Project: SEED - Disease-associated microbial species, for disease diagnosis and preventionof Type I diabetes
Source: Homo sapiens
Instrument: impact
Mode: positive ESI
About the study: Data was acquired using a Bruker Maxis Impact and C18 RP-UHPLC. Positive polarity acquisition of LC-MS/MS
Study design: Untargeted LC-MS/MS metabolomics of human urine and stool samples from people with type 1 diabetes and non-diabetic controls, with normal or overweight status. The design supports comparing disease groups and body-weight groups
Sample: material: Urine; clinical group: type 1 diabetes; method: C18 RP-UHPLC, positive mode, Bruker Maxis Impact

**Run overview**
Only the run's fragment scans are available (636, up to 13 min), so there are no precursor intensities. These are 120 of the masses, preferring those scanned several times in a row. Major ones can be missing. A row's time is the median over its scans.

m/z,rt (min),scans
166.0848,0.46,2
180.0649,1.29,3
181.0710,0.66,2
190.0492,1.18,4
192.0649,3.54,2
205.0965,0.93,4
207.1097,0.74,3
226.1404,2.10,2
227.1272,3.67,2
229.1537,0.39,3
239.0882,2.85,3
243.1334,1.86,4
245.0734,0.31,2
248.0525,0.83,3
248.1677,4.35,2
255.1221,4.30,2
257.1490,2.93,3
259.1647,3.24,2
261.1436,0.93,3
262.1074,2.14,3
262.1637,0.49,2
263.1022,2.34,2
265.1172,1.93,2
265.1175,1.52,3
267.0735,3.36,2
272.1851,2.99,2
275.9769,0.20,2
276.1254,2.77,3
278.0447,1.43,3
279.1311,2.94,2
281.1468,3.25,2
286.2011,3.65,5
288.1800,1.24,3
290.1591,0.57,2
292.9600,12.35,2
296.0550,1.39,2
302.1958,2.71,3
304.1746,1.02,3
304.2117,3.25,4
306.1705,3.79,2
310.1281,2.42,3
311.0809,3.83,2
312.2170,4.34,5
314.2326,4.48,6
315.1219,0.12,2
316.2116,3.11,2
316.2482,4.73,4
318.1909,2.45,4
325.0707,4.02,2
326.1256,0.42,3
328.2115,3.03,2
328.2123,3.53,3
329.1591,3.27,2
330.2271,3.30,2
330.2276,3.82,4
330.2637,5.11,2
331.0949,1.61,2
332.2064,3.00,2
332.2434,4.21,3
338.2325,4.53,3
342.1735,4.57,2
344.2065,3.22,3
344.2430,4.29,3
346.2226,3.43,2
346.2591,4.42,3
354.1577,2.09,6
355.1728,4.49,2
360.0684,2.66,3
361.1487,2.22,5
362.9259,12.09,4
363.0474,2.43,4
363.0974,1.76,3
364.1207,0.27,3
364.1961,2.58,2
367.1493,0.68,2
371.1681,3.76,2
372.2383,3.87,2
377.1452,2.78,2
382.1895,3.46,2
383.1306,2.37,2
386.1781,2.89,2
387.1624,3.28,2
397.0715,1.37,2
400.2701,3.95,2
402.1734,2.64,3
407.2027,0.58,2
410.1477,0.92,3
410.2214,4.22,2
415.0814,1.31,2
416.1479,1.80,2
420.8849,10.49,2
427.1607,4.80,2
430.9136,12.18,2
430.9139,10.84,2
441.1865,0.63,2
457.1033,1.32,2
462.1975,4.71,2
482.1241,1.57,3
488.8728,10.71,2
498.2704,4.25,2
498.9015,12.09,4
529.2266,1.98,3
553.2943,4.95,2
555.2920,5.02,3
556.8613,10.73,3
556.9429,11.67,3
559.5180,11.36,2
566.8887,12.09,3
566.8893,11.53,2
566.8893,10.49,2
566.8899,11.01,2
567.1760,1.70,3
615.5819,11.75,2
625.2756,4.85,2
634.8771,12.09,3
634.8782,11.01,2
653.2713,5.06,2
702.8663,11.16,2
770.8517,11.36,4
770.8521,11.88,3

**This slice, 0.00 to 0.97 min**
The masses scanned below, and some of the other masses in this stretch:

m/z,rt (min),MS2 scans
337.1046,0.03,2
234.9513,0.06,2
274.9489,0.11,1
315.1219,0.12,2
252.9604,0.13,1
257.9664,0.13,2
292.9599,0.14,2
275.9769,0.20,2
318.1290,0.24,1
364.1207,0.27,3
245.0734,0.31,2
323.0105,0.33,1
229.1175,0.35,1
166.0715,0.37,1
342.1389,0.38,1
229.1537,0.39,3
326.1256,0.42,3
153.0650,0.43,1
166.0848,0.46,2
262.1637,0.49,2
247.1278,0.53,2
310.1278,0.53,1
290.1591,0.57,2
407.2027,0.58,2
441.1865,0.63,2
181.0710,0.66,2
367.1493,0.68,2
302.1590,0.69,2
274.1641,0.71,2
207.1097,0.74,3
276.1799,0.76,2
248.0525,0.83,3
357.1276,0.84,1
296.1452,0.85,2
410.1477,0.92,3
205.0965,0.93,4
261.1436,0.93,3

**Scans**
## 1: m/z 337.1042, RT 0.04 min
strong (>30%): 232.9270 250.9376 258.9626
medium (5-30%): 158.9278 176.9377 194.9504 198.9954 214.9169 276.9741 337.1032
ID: Tentative composition C18H18NaO5+. This ion alone may not settle the call. Some main peaks are unassigned, so the spectrum may be mixed.

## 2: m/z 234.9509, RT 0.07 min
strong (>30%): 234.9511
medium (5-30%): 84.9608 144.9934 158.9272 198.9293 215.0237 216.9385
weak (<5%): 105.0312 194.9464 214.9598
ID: Likely inorganic or metal-containing ion.

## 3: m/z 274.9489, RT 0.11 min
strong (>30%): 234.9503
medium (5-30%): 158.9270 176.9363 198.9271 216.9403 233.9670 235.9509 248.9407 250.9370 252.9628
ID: Likely inorganic or metal-containing ion.

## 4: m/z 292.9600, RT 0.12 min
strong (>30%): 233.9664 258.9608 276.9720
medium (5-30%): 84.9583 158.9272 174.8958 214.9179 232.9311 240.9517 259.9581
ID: Likely inorganic or metal-containing ion.

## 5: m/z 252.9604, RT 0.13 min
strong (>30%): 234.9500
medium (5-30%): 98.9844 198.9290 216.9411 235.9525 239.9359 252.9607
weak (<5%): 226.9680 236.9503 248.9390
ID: Likely inorganic or metal-containing ion.

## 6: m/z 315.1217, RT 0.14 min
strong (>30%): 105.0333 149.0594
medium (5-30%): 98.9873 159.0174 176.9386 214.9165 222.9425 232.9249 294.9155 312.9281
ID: Likely Diethylene glycol dibenzoate, O=C(OCCOCCOC(=O)c1ccccc1)c1ccccc1 (C18H18O5, [M+H]+).
Candidates for C18H18O5 [M+H]+, with the chance of each: 0.71 Diethylene glycol dibenzoate, O=C(OCCOCCOC(=O)c1ccccc1)c1ccccc1; 0.29 none of these
Assigned peaks: 105.0333 = C7H5O+ benzoyl; 149.0594 = C9H9O2+ (C9H10O3 lost)

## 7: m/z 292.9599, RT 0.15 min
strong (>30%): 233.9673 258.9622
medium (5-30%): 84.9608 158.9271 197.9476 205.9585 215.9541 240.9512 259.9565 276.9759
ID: Likely inorganic or metal-containing ion.

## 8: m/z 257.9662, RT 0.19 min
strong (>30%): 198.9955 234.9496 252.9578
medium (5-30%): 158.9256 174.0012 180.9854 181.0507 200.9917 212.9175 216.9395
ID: Likely inorganic or metal-containing ion.

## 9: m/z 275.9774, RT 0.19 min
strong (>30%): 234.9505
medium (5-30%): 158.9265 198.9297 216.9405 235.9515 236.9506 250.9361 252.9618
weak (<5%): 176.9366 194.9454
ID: Likely inorganic or metal-containing ion.

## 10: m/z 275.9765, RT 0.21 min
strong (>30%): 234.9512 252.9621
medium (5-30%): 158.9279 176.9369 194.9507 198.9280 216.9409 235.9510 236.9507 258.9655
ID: Likely inorganic or metal-containing ion.

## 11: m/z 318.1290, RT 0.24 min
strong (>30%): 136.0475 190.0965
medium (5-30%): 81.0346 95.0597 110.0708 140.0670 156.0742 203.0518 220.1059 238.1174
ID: Tentative composition C12H20N3O7+. The call may need more than this one scan.
Candidates for C12H19N3O7 [M+H]+, with the chance of each: 0.12 N-(1-Deoxy-1-fructosyl)histidine, O=C(O)C(Cc1c[nH]cn1)NCC1(O)OC(CO)C(O)C1O; 0.11 <small>D</small>-Fructose-<small>L</small>-histidine, O=C(O)C(Cc1cnc[nH]1)NCC(=O)C(O)C(O)C(O)CO; 0.77 none of these
Assigned peaks: 95.0597 = C5H7N2+; 110.0708 = C5H8N3+; 190.0965 = C10H12N3O+; 203.0518 = C6H9N3O5+•; 220.1059 = C11H14N3O2+; 238.1174 = C11H16N3O3+ (CH4O4 lost)

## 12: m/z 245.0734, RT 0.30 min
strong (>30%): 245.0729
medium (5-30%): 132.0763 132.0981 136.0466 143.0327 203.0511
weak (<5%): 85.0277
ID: Likely formula C7H14N2O6 ([M+Na]+, ion C7H14N2NaO6+). This ion alone may not settle the call.
Assigned peaks: 85.0277 = C4H5O2+ (C3H9N2NaO4 lost); 143.0327 = C6H7O4+; 203.0511 = C6H12NaO6+ (CH2N2 lost); 245.0729 = precursor

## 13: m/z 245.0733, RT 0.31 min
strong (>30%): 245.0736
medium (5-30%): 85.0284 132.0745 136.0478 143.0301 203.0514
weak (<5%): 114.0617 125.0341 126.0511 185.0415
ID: Likely formula C7H14N2O6 ([M+Na]+, ion C7H14N2NaO6+). This ion alone may not settle the call.
Assigned peaks: 85.0284 = C4H5O2+ (C3H9N2NaO4 lost); 125.0341 = C5H5N2O2+; 126.0511 = C4H9NNaO2+ (C3H5NO4 lost); 185.0415 = C6H10NaO5+ (CH4N2O lost); 203.0514 = C6H12NaO6+ (CH2N2 lost); 245.0736 = precursor

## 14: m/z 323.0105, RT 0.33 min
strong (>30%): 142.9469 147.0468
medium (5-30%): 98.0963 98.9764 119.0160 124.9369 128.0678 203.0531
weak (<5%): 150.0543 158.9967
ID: Precursor loses C6H12O6 to 142.9469. Low-mass fragments fit 98.0963 C6H12N+. No confident formula. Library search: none.

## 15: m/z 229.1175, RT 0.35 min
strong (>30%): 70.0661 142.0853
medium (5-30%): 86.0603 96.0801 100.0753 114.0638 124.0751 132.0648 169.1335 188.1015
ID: Likely formula C10H16N2O4 ([M+H]+, ion C10H17N2O4+). Likely class: Carboxylic acids and derivatives.
Assigned peaks: 70.0661 = C4H8N+ (C6H9NO4 lost); 86.0603 = C4H8NO+ (C6H9NO3 lost); 96.0801 = C6H10N+ (C4H7NO4 lost); 100.0753 = C5H10NO+ (C5H7NO3 lost); 124.0751 = C7H10NO+ (C3H7NO3 lost); 132.0648 = C5H10NO3+ (C5H7NO lost); 142.0853 = C7H12NO2+ (C3H5NO2 lost)

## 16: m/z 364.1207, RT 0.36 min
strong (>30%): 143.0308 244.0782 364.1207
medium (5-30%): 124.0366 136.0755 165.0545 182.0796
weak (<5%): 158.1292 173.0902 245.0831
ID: Likely formula C12H23NO10 ([M+Na]+, ion C12H23NNaO10+).
Assigned peaks: 124.0366 = C4H7NNaO2+; 136.0755 = C8H10NO+; 143.0308 = C4H8NaO4+; 165.0545 = C9H9O3+; 244.0782 = C8H15NNaO6+ (C4H8O4 lost); 364.1207 = precursor

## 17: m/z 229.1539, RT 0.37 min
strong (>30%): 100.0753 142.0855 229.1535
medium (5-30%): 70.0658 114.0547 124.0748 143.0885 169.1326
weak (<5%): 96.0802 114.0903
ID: [M]+ of C11H21N2O3; best candidate, uncertain: Tmap, CC(C(=O)N1CCCC1C(=O)[O-])[N+](C)(C)C.
Candidates, with the chance of each: 0.65 Tmap, CC(C(=O)N1CCCC1C(=O)[O-])[N+](C)(C)C as [M]+; 0.03 C[N+](C)(C)CCC(=O)N1CCCC1C(=O)O as [M]+ (in silico); 0.32 none of these
Assigned peaks: 70.0658 = C4H8N+ (C7H13NO3 lost); 96.0802 = C6H10N+ (C5H11NO3 lost); 100.0753 = C5H10NO+ (C6H11NO2 lost); 114.0547 = C5H8NO2+ (C6H13NO lost); 114.0903 = C6H12NO+ (C5H9NO2 lost); 124.0748 = C7H10NO+ (C4H11NO2 lost); 142.0855 = C7H12NO2+ (C4H9NO lost); 169.1326 = C9H17N2O+ (C2H4O2 lost); 229.1535 = precursor

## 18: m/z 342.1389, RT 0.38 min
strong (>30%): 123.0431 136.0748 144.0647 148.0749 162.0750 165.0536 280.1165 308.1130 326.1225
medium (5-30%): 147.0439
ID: Likely formula C12H23NO10 ([M+H]+, ion C12H24NO10+). This scan alone may not settle the call.
Assigned peaks: 123.0431 = C7H7O2+; 136.0748 = C8H10NO+; 144.0647 = C6H10NO3+ (C6H14O7 lost); 147.0439 = C9H7O2+; 148.0749 = C9H10NO+; 162.0750 = C6H12NO4+ (C6H12O6 lost); 165.0536 = C9H9O3+

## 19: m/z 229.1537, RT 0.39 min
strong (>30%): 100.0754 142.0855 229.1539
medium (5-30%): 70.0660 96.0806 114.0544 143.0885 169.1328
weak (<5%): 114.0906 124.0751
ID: [M]+ of C11H21N2O3; best candidate, uncertain: Tmap, CC(C(=O)N1CCCC1C(=O)[O-])[N+](C)(C)C.
Candidates, with the chance of each: 0.65 Tmap, CC(C(=O)N1CCCC1C(=O)[O-])[N+](C)(C)C as [M]+; 0.03 C[N+](C)(C)CCC(=O)N1CCCC1C(=O)O as [M]+ (in silico); 0.32 none of these
Assigned peaks: 70.0660 = C4H8N+ (C7H13NO3 lost); 96.0806 = C6H10N+ (C5H11NO3 lost); 100.0754 = C5H10NO+ (C6H11NO2 lost); 114.0544 = C5H8NO2+ (C6H13NO lost); 114.0906 = C6H12NO+ (C5H9NO2 lost); 124.0751 = C7H10NO+ (C4H11NO2 lost); 142.0855 = C7H12NO2+ (C4H9NO lost); 169.1328 = C9H17N2O+ (C2H4O2 lost); 229.1539 = precursor

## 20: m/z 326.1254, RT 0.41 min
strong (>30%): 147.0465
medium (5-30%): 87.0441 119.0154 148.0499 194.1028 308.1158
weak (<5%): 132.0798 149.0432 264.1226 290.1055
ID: Likely formula C12H23NO7S ([M+H]+, ion C12H24NO7S+).
Assigned peaks: 87.0441 = C4H7O2+; 119.0154 = C4H7O2S+; 147.0465 = C6H11O2S+ (C6H13NO5 lost); 194.1028 = C7H16NO5+ (C5H8O2S lost); 308.1158 = C12H22NO6S+ (H2O lost)

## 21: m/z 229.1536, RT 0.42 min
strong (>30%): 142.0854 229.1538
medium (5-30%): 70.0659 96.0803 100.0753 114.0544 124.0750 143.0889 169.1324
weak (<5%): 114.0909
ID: [M]+ of C11H21N2O3; best candidate, uncertain: Tmap, CC(C(=O)N1CCCC1C(=O)[O-])[N+](C)(C)C.
Candidates, with the chance of each: 0.66 Tmap, CC(C(=O)N1CCCC1C(=O)[O-])[N+](C)(C)C as [M]+; 0.03 C[N+](C)(C)CCC(=O)N1CCCC1C(=O)O as [M]+ (in silico); 0.31 none of these
Assigned peaks: 70.0659 = C4H8N+ (C7H13NO3 lost); 96.0803 = C6H10N+ (C5H11NO3 lost); 100.0753 = C5H10NO+ (C6H11NO2 lost); 114.0544 = C5H8NO2+ (C6H13NO lost); 114.0909 = C6H12NO+ (C5H9NO2 lost); 124.0750 = C7H10NO+ (C4H11NO2 lost); 142.0854 = C7H12NO2+ (C4H9NO lost); 169.1324 = C9H17N2O+ (C2H4O2 lost); 229.1538 = precursor

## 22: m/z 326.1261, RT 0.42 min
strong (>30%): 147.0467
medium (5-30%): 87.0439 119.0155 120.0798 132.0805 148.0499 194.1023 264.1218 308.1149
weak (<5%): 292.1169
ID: Likely formula C12H23NO7S ([M+H]+, ion C12H24NO7S+).
Assigned peaks: 87.0439 = C4H7O2+; 119.0155 = C4H7O2S+; 120.0798 = C8H10N+; 132.0805 = C9H10N+; 147.0467 = C6H11O2S+ (C6H13NO5 lost); 194.1023 = C7H16NO5+ (C5H8O2S lost); 308.1149 = C12H22NO6S+ (H2O lost)

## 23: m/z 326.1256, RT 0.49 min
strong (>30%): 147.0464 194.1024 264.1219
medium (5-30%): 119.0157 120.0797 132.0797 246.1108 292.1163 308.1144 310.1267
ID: Likely formula C12H23NO7S ([M+H]+, ion C12H24NO7S+). This scan alone may not settle the call.
Assigned peaks: 119.0157 = C4H7O2S+; 120.0797 = C8H10N+; 132.0797 = C9H10N+; 147.0464 = C6H11O2S+ (C6H13NO5 lost); 194.1024 = C7H16NO5+ (C5H8O2S lost); 308.1144 = C12H22NO6S+ (H2O lost)

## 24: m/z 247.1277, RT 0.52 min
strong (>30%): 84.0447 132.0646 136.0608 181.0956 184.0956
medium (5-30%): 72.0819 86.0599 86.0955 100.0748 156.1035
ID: Likely formula C10H18N2O5 ([M+H]+, ion C10H19N2O5+). Likely class: Carboxylic acids and derivatives.
Candidates for C10H18N2O5 [M+H]+, with the chance of each: 0.23 gamma-glutamylvaline, CC(C)C(NC(=O)CCC(N)C(=O)O)C(=O)O; 0.04 2-amino-5-[[(1S)-1-carboxybutyl]amino]-5-oxopentanoic acid, CCCC(NC(=O)CCC(N)C(=O)O)C(=O)O; 0.73 none of these
Assigned peaks: 84.0447 = C4H6NO+ (C6H13NO4 lost); 86.0599 = C4H8NO+ (C6H11NO4 lost); 86.0955 = C5H12N+ (C5H7NO5 lost); 100.0748 = C5H10NO+ (C5H9NO4 lost); 132.0646 = C5H10NO3+ (C5H9NO2 lost); 136.0608 = C4H10NO4+ (C6H9NO lost); 181.0956 = C9H13N2O2+; 184.0956 = C9H14NO3+ (CH5NO2 lost)

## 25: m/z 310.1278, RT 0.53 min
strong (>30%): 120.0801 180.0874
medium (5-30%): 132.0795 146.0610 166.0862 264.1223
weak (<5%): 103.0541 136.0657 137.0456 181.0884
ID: Tentative composition C15H20NO6+. This ion alone may not settle the call.
Assigned peaks: 120.0801 = C8H10N+ (C7H10O6 lost); 132.0795 = C9H10N+ (C6H10O6 lost); 166.0862 = C9H12NO2+ (C6H8O4 lost); 180.0874 = C6H14NO5+ (C9H6O lost); 264.1223 = C14H18NO4+ (CH2O2 lost)

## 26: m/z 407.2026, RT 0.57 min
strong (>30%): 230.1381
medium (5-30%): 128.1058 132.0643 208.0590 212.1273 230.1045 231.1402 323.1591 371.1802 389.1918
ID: Likely formula C17H30N2O9 ([M+H]+, ion C17H31N2O9+). Likely class: Carboxylic acids and derivatives.
Assigned peaks: 128.1058 = C7H14NO+; 132.0643 = C5H10NO3+; 208.0590 = C10H10NO4+; 212.1273 = C11H18NO3+ (C6H13NO6 lost); 230.1381 = C11H20NO4+ (C6H11NO5 lost); 323.1591 = C16H23N2O5+; 371.1802 = C17H27N2O7+ (2 H2O lost); 389.1918 = C17H29N2O8+ (H2O lost)

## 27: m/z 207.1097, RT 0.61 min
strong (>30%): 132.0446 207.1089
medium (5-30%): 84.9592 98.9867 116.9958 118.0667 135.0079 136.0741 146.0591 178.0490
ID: Composition C9H16N2NaO2+; not identified further. This ion alone may not settle the call. Some main peaks are unassigned, so the spectrum may be mixed.

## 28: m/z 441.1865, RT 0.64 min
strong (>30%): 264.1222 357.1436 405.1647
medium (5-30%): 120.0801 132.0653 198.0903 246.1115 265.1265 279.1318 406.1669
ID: Likely formula C20H28N2O9 ([M+H]+, ion C20H29N2O9+). Likely class: Carboxylic acids and derivatives.
Candidates for C20H28N2O9 [M+H]+, with the chance of each: 0.19 O=C(CNC(Cc1ccccc1)C(=O)N1CC(O)CC1C(=O)O)C(O)C(O)C(O)CO (in silico); 0.81 none of these
Assigned peaks: 120.0801 = C8H10N+; 132.0653 = C5H10NO3+; 198.0903 = C13H12NO+; 246.1115 = C14H16NO3+ (C6H13NO6 lost); 264.1222 = C14H18NO4+ (C6H11NO5 lost); 279.1318 = C14H19N2O4+ (C6H10O5 lost); 357.1436 = C19H21N2O5+; 405.1647 = C20H25N2O7+ (2 H2O lost)

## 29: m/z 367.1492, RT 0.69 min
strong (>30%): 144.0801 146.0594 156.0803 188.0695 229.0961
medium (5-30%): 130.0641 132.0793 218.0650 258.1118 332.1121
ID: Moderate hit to 1-beta-D-Glucopyranosyl-L-tryptophan, NC(Cc1cn(C2OC(CO)C(O)C(O)C2O)c2ccccc12)C(=O)O; C17H22N2O7 as [M+H]+. The formula is firmer than the structure.
Assigned peaks: 130.0641 = C9H8N+; 132.0793 = C9H10N+; 144.0801 = C10H10N+; 146.0594 = C9H8NO+; 156.0803 = C11H10N+; 188.0695 = C11H10NO2+ (C6H13NO5 lost); 218.0650 = C8H12NO6+ (C9H11NO lost); 229.0961 = C13H13N2O2+ (C4H10O5 lost); 258.1118 = C15H16NO3+ (C2H7NO4 lost); 332.1121 = C17H18NO6+ (H2O + NH3 lost)

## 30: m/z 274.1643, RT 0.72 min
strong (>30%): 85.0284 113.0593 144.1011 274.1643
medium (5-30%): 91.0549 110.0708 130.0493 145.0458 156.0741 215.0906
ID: CAR 6:1;O, C13H23NO5, [M+H]+; acylcarnitine by its class-specific fragments.
Assigned peaks: 85.0284 = C4H5O2+ (C9H19NO3 lost); 91.0549 = C7H7+; 113.0593 = C6H9O2+ (C7H15NO3 lost); 130.0493 = C5H8NO3+ (C8H16O2 lost); 144.1011 = C7H14NO2+ (C6H10O3 lost); 215.0906 = C10H15O5+ (C3H9N lost); 274.1643 = precursor

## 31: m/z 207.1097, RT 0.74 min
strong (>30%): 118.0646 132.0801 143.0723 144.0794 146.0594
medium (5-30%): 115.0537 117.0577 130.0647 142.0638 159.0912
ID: Composition C9H16N2NaO2+; not identified further. This ion alone may not settle the call.

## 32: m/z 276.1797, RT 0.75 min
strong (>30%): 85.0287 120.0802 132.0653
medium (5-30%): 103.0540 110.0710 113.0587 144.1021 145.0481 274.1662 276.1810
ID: Likely the lipid CAR 6:0;O (C13H25NO5, [M+H]+).
Assigned peaks: 85.0287 = C4H5O2+ (C9H21NO3 lost); 103.0540 = C8H7+; 113.0587 = C6H9O2+ (C7H17NO3 lost); 120.0802 = C8H10N+; 132.0653 = C5H10NO3+ (C8H16O2 lost); 144.1021 = C7H14NO2+ (C6H12O3 lost); 145.0481 = C6H9O4+ (C7H17NO lost); 276.1810 = precursor

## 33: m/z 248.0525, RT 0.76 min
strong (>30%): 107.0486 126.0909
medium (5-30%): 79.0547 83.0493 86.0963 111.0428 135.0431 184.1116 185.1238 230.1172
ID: Likely formula C10H11NO5 ([M+Na]+, ion C10H11NNaO5+). This ion alone may not settle the call.
Assigned peaks: 79.0547 = C6H7+ (C4H4NNaO5 lost); 83.0493 = C5H7O+ (C5H4NNaO4 lost); 107.0486 = C7H7O+ (C3H4NNaO4 lost); 111.0428 = C6H7O2+ (C4H4NNaO3 lost); 135.0431 = C8H7O2+ (C2H4NNaO3 lost)

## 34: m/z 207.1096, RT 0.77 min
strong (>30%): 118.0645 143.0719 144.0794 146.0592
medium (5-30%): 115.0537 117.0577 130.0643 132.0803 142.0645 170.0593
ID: Composition C9H16N2NaO2+; not identified further. This ion alone may not settle the call.

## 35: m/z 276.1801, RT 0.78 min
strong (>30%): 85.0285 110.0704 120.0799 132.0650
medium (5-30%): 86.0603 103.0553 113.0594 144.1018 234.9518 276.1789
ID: Likely the lipid CAR 6:0;O (C13H25NO5, [M+H]+).
Assigned peaks: 85.0285 = C4H5O2+ (C9H21NO3 lost); 86.0603 = C4H8NO+ (C9H18O4 lost); 113.0594 = C6H9O2+ (C7H17NO3 lost); 120.0799 = C8H10N+; 132.0650 = C5H10NO3+ (C8H16O2 lost); 144.1018 = C7H14NO2+ (C6H12O3 lost); 276.1789 = precursor

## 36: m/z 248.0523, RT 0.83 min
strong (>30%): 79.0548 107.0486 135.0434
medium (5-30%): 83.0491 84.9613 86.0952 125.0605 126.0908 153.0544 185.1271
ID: Low-mass fragments fit 125.0605 C7H9O2+, 79.0548 C6H7+. Ranked ion formulas (unconfirmed): C5H15NO8P+, score 0.28. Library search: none.

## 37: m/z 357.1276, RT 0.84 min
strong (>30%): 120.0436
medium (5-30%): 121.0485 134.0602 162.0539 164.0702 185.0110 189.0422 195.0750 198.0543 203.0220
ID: Likely formula C15H20N2O8 ([M+H]+, ion C15H21N2O8+). Likely class: Carboxylic acids and derivatives.
Assigned peaks: 120.0436 = C7H6NO+; 134.0602 = C8H8NO+; 162.0539 = C9H8NO2+ (C6H13NO6 lost); 164.0702 = C9H10NO2+ (C6H11NO6 lost); 195.0750 = C9H11N2O3+ (C6H10O5 lost); 198.0543 = C12H8NO2+

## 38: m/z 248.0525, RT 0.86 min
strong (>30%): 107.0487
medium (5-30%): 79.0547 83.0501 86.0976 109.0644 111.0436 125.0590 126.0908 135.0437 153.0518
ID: Likely formula C10H11NO5 ([M+Na]+, ion C10H11NNaO5+). This ion alone may not settle the call.
Assigned peaks: 79.0547 = C6H7+ (C4H4NNaO5 lost); 83.0501 = C5H7O+ (C5H4NNaO4 lost); 107.0487 = C7H7O+ (C3H4NNaO4 lost); 109.0644 = C7H9O+ (C3H2NNaO4 lost); 111.0436 = C6H7O2+ (C4H4NNaO3 lost); 125.0590 = C7H9O2+ (C3H2NNaO3 lost); 135.0437 = C8H7O2+ (C2H4NNaO3 lost)

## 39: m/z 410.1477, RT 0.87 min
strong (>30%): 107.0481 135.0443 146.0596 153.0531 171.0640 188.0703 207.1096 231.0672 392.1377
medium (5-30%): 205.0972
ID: Precursor loses H2O to 392.1377. Ranked ion formulas (unconfirmed): C16H28NO9S+, score 0.15. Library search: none.

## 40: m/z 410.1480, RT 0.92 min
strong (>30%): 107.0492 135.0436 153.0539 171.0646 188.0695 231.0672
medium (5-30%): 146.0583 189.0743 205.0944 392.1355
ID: Precursor loses H2O to 392.1355. No confident formula. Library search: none.

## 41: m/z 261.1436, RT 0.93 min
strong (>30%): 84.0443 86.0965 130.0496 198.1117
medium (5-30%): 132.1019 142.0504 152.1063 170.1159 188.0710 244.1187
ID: [M+H]+ of C11H20N2O5; probably gamma-Glutamylleucine, CC(C)CC(NC(=O)CCC(N)C(=O)O)C(=O)O or a near isomer. Likely class: Carboxylic acids and derivatives.
Candidates for C11H20N2O5 [M+H]+, with the chance of each: 0.47 gamma-Glutamylleucine, CC(C)CC(NC(=O)CCC(N)C(=O)O)C(=O)O; 0.05 gamma-Glu-Ile, CCC(C)C(NC(=O)CCC(N)C(=O)O)C(=O)O; 0.04 CC(C)CC(NC(CCC(N)=O)C(=O)O)C(=O)O; 0.03 Glu-Leu, CC(C)CC(NC(=O)C(N)CCC(=O)O)C(=O)O; 0.41 none of these
Assigned peaks: 84.0443 = C4H6NO+ (C7H15NO4 lost); 86.0965 = C5H12N+ (C6H9NO5 lost); 130.0496 = C5H8NO3+ (C6H13NO2 lost); 132.1019 = C6H14NO2+ (C5H7NO3 lost); 142.0504 = C6H8NO3+ (C5H13NO2 lost); 152.1063 = C9H14NO+ (C2H7NO4 lost); 170.1159 = C9H16NO2+ (C2H5NO3 lost); 198.1117 = C10H16NO3+ (CH5NO2 lost); 244.1187 = C11H18NO5+ (NH3 lost)

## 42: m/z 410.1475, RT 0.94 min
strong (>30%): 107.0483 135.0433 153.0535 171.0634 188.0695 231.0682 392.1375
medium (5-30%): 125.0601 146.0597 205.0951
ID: Precursor loses H2O to 392.1375. Low-mass fragments fit 125.0601 C7H9O2+. No confident formula. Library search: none.

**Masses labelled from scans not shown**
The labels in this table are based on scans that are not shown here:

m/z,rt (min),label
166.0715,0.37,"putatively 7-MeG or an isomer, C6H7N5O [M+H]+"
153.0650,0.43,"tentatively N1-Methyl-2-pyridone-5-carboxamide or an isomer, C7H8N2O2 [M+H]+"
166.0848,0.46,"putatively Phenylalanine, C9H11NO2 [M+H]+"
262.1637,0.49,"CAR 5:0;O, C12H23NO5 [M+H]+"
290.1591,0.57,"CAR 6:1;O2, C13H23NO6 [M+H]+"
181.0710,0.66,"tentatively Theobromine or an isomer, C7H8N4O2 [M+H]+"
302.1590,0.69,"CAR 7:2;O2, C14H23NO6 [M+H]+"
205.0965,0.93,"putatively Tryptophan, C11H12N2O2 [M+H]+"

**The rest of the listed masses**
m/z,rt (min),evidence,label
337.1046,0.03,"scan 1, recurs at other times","tentatively C18H18NaO5+ (the spectrum may be mixed) (perhaps background, or a peak's tail)"
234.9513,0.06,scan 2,probably an inorganic or metal-containing ion
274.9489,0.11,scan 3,probably an inorganic or metal-containing ion
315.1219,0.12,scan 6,"likely Diethylene glycol dibenzoate, C18H18O5 [M+H]+, usually a lab contaminant"
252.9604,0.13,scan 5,probably an inorganic or metal-containing ion
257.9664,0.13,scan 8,probably an inorganic or metal-containing ion
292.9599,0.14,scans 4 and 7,probably an inorganic or metal-containing ion
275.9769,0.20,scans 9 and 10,probably an inorganic or metal-containing ion
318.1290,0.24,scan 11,tentatively C12H20N3O7+
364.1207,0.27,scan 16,probably C12H23NO10 [M+Na]+
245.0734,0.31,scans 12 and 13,probably C7H14N2O6 [M+Na]+
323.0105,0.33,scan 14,unknown
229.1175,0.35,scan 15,probably C10H16N2O4 [M+H]+
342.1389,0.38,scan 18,probably C12H23NO10 [M+H]+
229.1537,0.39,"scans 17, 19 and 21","tentatively Tmap, C11H21N2O3 [M]+"
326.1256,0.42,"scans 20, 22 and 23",probably C12H23NO7S [M+H]+
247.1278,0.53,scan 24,probably C10H18N2O5 [M+H]+
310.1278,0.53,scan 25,tentatively C15H20NO6+
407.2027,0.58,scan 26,probably C17H30N2O9 [M+H]+
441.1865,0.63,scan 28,probably C20H28N2O9 [M+H]+
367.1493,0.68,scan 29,"tentatively 1-beta-D-Glucopyranosyl-L-tryptophan or an isomer, C17H22N2O7 [M+H]+"
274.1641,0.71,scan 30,"CAR 6:1;O, C13H23NO5 [M+H]+"
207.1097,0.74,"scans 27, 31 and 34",probably C9H16N2NaO2+ (the spectrum may be mixed)
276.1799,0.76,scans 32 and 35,"likely CAR 6:0;O, C13H25NO5 [M+H]+"
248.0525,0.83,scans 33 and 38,probably C10H11NO5 [M+Na]+
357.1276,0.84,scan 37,probably C15H20N2O8 [M+H]+
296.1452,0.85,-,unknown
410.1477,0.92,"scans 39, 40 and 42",unknown
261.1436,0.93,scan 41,"likely gamma-Glutamylleucine or an isomer, C11H20N2O5 [M+H]+"